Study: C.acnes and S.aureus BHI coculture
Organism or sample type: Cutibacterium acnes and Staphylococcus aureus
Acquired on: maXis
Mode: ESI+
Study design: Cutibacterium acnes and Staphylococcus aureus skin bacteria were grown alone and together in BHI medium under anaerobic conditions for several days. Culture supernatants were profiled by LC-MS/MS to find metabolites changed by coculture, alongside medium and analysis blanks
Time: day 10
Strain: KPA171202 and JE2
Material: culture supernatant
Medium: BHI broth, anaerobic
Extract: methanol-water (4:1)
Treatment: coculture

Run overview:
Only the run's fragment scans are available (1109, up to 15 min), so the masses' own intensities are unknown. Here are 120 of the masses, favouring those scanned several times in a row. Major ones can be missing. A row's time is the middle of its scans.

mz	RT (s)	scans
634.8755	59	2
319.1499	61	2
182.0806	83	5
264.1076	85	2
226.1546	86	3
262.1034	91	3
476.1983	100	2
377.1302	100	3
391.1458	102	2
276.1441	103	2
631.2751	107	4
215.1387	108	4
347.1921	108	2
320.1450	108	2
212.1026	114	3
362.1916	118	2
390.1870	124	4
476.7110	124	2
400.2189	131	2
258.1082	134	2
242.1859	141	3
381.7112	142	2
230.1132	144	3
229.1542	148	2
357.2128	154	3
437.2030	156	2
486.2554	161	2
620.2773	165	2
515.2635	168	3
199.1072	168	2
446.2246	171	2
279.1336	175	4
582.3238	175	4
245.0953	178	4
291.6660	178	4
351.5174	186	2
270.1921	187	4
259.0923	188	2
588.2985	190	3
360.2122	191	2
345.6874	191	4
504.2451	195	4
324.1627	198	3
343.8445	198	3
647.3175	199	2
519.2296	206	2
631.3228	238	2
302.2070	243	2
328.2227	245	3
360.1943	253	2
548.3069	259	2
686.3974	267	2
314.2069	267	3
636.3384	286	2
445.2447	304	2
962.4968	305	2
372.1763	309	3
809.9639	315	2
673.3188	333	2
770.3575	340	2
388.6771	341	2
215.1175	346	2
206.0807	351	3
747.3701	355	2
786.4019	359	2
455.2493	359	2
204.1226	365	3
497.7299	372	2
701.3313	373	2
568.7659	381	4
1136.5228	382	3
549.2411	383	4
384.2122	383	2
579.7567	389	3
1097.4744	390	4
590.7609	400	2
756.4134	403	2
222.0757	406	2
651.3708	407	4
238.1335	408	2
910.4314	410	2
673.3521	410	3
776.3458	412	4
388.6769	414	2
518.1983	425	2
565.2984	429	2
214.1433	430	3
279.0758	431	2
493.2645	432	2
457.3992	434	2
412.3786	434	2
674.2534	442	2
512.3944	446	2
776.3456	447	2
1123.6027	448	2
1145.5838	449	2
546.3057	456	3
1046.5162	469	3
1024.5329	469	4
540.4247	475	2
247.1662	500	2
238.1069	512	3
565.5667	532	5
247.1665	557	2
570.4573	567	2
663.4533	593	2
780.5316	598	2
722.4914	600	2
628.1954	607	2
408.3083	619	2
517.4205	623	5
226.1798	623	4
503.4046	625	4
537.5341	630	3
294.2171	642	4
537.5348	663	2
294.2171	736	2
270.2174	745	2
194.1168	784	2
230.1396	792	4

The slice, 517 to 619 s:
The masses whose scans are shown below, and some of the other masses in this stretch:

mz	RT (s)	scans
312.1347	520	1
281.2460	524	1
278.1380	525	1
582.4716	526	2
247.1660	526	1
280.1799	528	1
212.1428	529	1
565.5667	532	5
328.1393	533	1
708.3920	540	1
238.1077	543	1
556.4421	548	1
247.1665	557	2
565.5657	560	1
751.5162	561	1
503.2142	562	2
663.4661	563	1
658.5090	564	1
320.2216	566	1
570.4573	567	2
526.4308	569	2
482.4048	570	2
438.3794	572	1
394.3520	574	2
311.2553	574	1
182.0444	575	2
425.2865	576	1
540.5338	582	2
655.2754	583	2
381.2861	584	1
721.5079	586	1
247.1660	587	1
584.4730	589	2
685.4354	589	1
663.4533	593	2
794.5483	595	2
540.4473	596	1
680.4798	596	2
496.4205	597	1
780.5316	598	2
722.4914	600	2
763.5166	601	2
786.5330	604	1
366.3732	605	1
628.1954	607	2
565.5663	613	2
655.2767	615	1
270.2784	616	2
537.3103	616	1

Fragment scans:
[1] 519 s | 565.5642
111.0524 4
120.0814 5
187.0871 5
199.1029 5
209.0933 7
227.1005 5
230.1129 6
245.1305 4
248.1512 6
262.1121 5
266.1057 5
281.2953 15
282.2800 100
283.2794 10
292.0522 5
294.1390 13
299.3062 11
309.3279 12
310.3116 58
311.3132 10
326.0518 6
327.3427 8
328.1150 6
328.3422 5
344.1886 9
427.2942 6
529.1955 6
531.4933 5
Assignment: Ion formula C36H73N2O2+; adduct and structure open. A better scan would help confirm this.

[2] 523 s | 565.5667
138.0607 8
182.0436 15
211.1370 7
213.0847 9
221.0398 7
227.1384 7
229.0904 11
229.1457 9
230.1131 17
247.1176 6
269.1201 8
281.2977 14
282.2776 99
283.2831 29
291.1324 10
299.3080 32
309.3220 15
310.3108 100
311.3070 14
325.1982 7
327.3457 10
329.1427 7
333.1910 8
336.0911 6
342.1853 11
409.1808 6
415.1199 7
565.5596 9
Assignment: Tentative composition C36H73N2O2+.

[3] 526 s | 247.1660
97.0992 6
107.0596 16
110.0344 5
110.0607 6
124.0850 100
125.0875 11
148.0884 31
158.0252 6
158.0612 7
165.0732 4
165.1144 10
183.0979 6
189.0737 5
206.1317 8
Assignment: Tentative composition C12H19N6+. This ion alone may not settle the call. Much of the strong signal is not assigned to this ion.

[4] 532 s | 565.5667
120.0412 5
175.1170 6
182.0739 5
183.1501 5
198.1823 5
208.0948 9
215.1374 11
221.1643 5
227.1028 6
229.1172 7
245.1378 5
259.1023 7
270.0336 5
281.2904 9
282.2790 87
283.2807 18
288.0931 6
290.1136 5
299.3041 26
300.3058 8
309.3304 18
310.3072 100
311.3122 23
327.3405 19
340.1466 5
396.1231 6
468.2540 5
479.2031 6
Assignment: Tentative composition C36H73N2O2+. Much of the strong signal is not assigned to this ion.

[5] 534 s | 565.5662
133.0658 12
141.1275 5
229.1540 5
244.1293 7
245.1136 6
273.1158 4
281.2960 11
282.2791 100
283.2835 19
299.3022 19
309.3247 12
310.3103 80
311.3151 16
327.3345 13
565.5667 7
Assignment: Ion C36H73N2O2+, likely [M+H]+ of C36H72N2O2; structure open. Confidence 0.77.
Peak assignments: 565.5667 = C36H73N2O2+ precursor | 327.3345 = C20H43N2O+ | 310.3103 = C20H40NO+ | 309.3247 = C20H41N2+ | 282.2791 = C18H36NO+ | 141.1275 = C9H17O+
Possible structures for C36H72N2O2 [M+H]+ (probability): N-[2-(hexadecanoylamino)ethyl]octadecanamide, CCCCCCCCCCCCCCCCCC(=O)NCCNC(=O)CCCCCCCCCCCCCCC 29% | N-[4-(hexadecanoylamino)butyl]hexadecanamide, CCCCCCCCCCCCCCCC(=O)NCCCCNC(=O)CCCCCCCCCCCCCCC 10% | not listed 61%

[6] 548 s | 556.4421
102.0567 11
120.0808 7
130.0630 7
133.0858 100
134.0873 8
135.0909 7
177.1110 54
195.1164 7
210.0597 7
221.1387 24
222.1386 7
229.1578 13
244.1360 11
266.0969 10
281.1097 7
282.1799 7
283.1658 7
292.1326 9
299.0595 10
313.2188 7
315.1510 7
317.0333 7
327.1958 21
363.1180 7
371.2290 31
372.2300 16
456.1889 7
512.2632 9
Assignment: Ion C28H62NO9+, likely [M+NH4]+ of C28H58O9; structure open. Confidence 0.90.
Peak assignments: 229.1578 = C16H21O+ | 210.0597 = C6H12NO7+ | 195.1164 = C15H15+ | 177.1110 = C8H17O4+ | 133.0858 = C6H13O3+
Possible structures for C28H58O9 [M+NH4]+ (probability): Octaethylene glycol monododecyl ether, CCCCCCCCCCCCOCCOCCOCCOCCOCCOCCOCCOCCO 49% | not listed 51%

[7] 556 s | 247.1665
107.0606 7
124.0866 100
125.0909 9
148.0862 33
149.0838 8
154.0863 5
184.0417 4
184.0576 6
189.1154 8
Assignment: Tentative composition C12H19N6+. A better scan would help confirm this. Confidence 0.90.
Peak assignments: 148.0862 = C8H10N3+ (loss of C4H9N3) | 124.0866 = C6H10N3+ | 107.0606 = C6H7N2+

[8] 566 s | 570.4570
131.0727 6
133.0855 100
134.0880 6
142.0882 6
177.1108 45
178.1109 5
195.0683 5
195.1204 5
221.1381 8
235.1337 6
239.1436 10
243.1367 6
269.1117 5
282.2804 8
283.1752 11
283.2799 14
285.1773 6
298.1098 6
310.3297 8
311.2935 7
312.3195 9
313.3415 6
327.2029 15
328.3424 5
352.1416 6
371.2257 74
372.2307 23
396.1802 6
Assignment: Ion C29H64NO9+, likely [M+NH4]+ of C29H60O9; structure open. Confidence 0.87. Class: Organooxygen compounds.
Peak assignments: 371.2257 = C16H35O9+ | 311.2935 = C20H39O2+ | 243.1367 = C16H19O2+ | 221.1381 = C10H21O5+ | 177.1108 = C8H17O4+ | 133.0855 = C6H13O3+
Possible structures for C29H60O9 [M+NH4]+ (probability): CCCCCCCCCCCC(C)OCCOCCOCCOCCOCCOCCOCCOCCO 27% | CCCCCCCCCCCCCOCCOCCOCCOCCOCCOCCOCCOCCO 18% | not listed 55%

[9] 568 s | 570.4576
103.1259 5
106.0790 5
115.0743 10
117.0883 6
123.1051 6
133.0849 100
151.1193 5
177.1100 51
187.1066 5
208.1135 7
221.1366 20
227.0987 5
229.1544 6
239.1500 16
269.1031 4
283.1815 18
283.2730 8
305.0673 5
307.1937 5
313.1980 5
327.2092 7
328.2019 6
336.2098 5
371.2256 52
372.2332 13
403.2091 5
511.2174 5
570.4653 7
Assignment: Tentative composition C29H64NO9+. Confidence 0.58.
Peak assignments: 371.2256 = C16H35O9+ | 239.1500 = C13H21NO3+• | 221.1366 = C10H21O5+ | 133.0849 = C6H13O3+ | 115.0743 = C6H11O2+

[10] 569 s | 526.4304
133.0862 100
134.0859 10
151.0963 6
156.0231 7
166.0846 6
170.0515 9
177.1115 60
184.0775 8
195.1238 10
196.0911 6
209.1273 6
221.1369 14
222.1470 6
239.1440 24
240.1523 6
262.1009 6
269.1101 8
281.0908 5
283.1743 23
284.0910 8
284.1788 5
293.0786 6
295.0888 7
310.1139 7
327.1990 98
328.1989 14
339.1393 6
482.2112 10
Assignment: Tentative composition C27H60NO8+. The call may need more than this one scan. Confidence 0.53.
Peak assignments: 327.1990 = C14H31O8+ | 283.1743 = C12H27O7+ | 222.1470 = C13H20NO2+ | 195.1238 = C11H17NO2+• | 166.0846 = C9H12NO2+ | 151.0963 = C6H15O4+

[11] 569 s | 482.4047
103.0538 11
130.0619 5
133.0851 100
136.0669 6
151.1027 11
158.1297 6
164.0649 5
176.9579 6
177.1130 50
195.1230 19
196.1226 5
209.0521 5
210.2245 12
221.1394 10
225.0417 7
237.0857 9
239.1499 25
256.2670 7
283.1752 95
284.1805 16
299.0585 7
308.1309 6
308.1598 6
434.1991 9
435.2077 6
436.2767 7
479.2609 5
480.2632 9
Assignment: By mass alone: 133.0851 C6H13O3+, 103.0538 C8H7+.

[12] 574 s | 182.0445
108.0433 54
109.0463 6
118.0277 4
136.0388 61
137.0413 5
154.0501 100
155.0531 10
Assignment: Tentative composition C8H8NO4+. The call may need more than this one scan. Confidence 0.81.
Peak assignments: 154.0501 = C7H8NO3+ (loss of CO) | 136.0388 = C7H6NO2+ (loss of CH2O2) | 118.0277 = C7H4NO+ (loss of CH2O2 + H2O) | 108.0433 = C6H6NO+ (loss of C2H2O3)

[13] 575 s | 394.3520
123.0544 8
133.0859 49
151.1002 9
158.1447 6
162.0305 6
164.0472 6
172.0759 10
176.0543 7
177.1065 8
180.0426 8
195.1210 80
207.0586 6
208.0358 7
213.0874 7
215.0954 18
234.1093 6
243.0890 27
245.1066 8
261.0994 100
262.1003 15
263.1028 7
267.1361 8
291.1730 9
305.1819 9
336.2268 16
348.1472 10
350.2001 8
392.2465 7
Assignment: Tentative composition C21H48NO5+. Much of the strong signal is not assigned to this ion.

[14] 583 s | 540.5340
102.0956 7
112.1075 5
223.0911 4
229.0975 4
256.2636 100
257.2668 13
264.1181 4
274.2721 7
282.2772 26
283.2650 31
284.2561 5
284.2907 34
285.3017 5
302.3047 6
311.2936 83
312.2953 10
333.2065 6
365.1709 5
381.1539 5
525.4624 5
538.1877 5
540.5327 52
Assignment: Tentative composition C34H70NO3+. A better scan would help confirm this.

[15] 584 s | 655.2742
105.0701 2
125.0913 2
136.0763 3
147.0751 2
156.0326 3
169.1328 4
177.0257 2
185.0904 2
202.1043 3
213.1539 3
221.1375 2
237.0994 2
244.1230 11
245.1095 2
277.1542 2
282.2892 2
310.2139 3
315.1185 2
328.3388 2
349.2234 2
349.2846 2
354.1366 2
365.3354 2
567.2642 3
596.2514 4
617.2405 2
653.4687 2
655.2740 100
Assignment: By mass alone: 169.1328 C9H17N2O+, 147.0751 C5H11N2O3+, 105.0701 C8H9+.

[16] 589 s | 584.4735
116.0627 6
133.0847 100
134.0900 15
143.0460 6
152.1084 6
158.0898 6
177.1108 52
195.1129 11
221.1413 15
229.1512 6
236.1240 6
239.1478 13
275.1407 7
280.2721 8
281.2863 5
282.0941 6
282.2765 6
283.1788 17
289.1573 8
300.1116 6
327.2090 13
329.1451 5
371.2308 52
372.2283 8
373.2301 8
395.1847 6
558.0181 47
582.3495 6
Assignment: Ion C30H66NO9+, likely [M+NH4]+ of C30H62O9; structure open.

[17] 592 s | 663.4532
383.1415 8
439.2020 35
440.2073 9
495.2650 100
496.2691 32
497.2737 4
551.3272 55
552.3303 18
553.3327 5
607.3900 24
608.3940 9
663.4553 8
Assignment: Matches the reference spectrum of Tris(2,4-di-tert-butylphenyl)phosphate. Formula C42H63O4P, ion [M+H]+, structure CC(C)(C)c1ccc(OP(=O)(Oc2ccc(C(C)(C)C)cc2C(C)(C)C)Oc2ccc(C(C)(C)C)cc2C(C)(C)C)c(C(C)(C)C)c1.
Peak assignments: 663.4553 = C42H64O4P+ precursor | 607.3900 = C38H56O4P+ (loss of C4H8) | 551.3272 = C34H48O4P+ | 495.2650 = C30H40O4P+ | 439.2020 = C26H32O4P+

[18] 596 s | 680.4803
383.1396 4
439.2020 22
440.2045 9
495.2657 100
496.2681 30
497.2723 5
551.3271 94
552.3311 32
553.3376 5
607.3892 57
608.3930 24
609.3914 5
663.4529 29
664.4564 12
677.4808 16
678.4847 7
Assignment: Comes out with scan 17, and the two masses fit one molecule, C42H63O4P, as [M+H]+ there and [M+NH4]+ here. [M+NH4]+ of C42H63O4P, probably Tris(2,4-di-tert-butylphenyl)phosphate, CC(C)(C)c1ccc(OP(=O)(Oc2ccc(C(C)(C)C)cc2C(C)(C)C)Oc2ccc(C(C)(C)C)cc2C(C)(C)C)c(C(C)(C)C)c1. Confidence 0.80. Class: Organic phosphoric acids and derivatives.
Peak assignments: 663.4529 = C42H64O4P+ (loss of NH3) | 607.3892 = C38H56O4P+ (loss of C4H11N) | 551.3271 = C34H48O4P+ | 495.2657 = C30H40O4P+ | 439.2020 = C26H32O4P+ | 383.1396 = C22H24O4P+
Possible structures for C42H63O4P [M+NH4]+ (probability): Tris(2,4-di-tert-butylphenyl)phosphate, CC(C)(C)c1ccc(OP(=O)(Oc2ccc(C(C)(C)C)cc2C(C)(C)C)Oc2ccc(C(C)(C)C)cc2C(C)(C)C)c(C(C)(C)C)c1 80% | not listed 20%

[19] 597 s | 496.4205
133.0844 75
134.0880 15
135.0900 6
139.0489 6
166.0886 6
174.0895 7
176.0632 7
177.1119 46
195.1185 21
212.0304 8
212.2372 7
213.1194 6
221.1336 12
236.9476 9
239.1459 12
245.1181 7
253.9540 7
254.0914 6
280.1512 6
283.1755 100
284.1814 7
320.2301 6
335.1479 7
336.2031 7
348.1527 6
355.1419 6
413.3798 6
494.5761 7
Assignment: Ion C26H58NO7+, likely [M+NH4]+ of C26H54O7; structure open.

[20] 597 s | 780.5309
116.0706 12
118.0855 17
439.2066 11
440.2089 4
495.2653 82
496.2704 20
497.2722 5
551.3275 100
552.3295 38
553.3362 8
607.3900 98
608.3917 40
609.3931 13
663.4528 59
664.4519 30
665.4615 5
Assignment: By mass alone: 118.0855 C5H12NO2+, 116.0706 C5H10NO2+.

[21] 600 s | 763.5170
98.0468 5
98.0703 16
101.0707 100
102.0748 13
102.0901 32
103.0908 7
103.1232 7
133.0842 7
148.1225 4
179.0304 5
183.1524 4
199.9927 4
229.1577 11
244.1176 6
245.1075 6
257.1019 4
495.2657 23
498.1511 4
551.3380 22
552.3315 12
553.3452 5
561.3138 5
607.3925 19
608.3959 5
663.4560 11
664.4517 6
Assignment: By mass alone: 101.0707 C4H9N2O+, 98.0703 C4H8N3+.

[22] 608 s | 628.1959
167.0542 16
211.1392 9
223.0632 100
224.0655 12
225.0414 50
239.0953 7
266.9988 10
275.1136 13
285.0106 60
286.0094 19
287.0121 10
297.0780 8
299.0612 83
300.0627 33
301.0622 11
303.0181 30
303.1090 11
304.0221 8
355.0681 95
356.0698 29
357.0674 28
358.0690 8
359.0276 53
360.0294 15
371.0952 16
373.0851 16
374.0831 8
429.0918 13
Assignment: Likely siloxane background ion. Confidence 0.95.

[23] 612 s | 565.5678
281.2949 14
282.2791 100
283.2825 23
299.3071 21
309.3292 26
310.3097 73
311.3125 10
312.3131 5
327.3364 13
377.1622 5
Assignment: [M+H]+ of C36H72N2O2; probably N-[2-(hexadecanoylamino)ethyl]octadecanamide, CCCCCCCCCCCCCCCCCC(=O)NCCNC(=O)CCCCCCCCCCCCCCC or a near isomer. Confidence 0.72.
Peak assignments: 327.3364 = C20H43N2O+ | 310.3097 = C20H40NO+ | 282.2791 = C18H36NO+ | 281.2949 = C18H37N2+

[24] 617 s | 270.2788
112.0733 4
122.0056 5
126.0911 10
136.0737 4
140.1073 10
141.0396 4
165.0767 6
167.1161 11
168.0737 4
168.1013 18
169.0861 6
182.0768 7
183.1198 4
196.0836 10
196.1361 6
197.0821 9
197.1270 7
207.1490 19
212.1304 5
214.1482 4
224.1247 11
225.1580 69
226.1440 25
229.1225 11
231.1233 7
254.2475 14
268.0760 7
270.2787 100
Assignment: Tentative composition C17H36NO+. Much of the strong signal is not assigned to this ion.

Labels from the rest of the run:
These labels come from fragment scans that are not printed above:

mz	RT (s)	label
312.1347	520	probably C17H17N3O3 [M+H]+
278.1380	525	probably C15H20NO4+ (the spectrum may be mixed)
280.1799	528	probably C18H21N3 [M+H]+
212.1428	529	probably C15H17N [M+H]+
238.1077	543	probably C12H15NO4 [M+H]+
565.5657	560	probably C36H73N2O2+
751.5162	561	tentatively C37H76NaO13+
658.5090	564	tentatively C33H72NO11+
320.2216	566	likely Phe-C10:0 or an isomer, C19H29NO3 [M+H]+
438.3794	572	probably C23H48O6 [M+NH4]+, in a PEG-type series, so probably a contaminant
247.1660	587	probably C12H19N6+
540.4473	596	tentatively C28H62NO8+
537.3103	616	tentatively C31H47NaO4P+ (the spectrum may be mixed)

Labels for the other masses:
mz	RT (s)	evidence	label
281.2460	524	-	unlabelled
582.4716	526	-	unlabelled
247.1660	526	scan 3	tentatively C12H19N6+ (the spectrum may be mixed)
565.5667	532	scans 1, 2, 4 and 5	probably C36H72N2O2 [M+H]+
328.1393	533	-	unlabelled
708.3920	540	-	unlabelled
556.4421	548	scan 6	probably C28H58O9 [M+NH4]+
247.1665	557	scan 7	tentatively C12H19N6+
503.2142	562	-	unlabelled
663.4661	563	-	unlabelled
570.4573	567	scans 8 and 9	probably C29H60O9 [M+NH4]+, in a PEG-type series, so probably a contaminant
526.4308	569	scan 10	tentatively C27H60NO8+, in a PEG-type series, so probably a contaminant
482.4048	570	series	likely a PEG-type polymer or detergent, one of a series with steps of C2H4O
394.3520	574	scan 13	tentatively C21H48NO5+ (the spectrum may be mixed), in a PEG-type series, so probably a contaminant
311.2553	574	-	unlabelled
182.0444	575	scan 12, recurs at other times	tentatively C8H8NO4+ (perhaps background, or a peak's tail)
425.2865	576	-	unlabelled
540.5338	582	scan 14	tentatively C34H70NO3+
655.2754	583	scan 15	unlabelled
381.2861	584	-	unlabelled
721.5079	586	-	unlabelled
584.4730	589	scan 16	probably C30H62O9 [M+NH4]+
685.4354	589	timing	probably [M+Na]+ of the molecule that gives 663.4533 (putatively Tris(2,4-di-tert-butylphenyl)phosphate), usually a lab contaminant
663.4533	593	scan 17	putatively Tris(2,4-di-tert-butylphenyl)phosphate, C42H63O4P [M+H]+, usually a lab contaminant
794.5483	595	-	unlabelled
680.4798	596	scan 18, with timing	probably [M+NH4]+ of the molecule that gives 663.4533 (putatively Tris(2,4-di-tert-butylphenyl)phosphate), usually a lab contaminant
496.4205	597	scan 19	probably C26H54O7 [M+NH4]+
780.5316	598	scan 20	unlabelled
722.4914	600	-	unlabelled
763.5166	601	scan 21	unlabelled
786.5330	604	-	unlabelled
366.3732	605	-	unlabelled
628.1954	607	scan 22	probably a siloxane background ion
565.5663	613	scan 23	likely N-[2-(hexadecanoylamino)ethyl]octadecanamide or an isomer, C36H72N2O2 [M+H]+, usually a lab contaminant
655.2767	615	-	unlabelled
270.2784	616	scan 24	tentatively C17H36NO+ (the spectrum may be mixed)

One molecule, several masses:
- At 593 s, 3 masses probably come from one molecule, putatively Tris(2,4-di-tert-butylphenyl)phosphate (C42H63O4P), usually a lab contaminant: 663.4533 [M+H]+, 685.4354 [M+Na]+ and 680.4798 [M+NH4]+.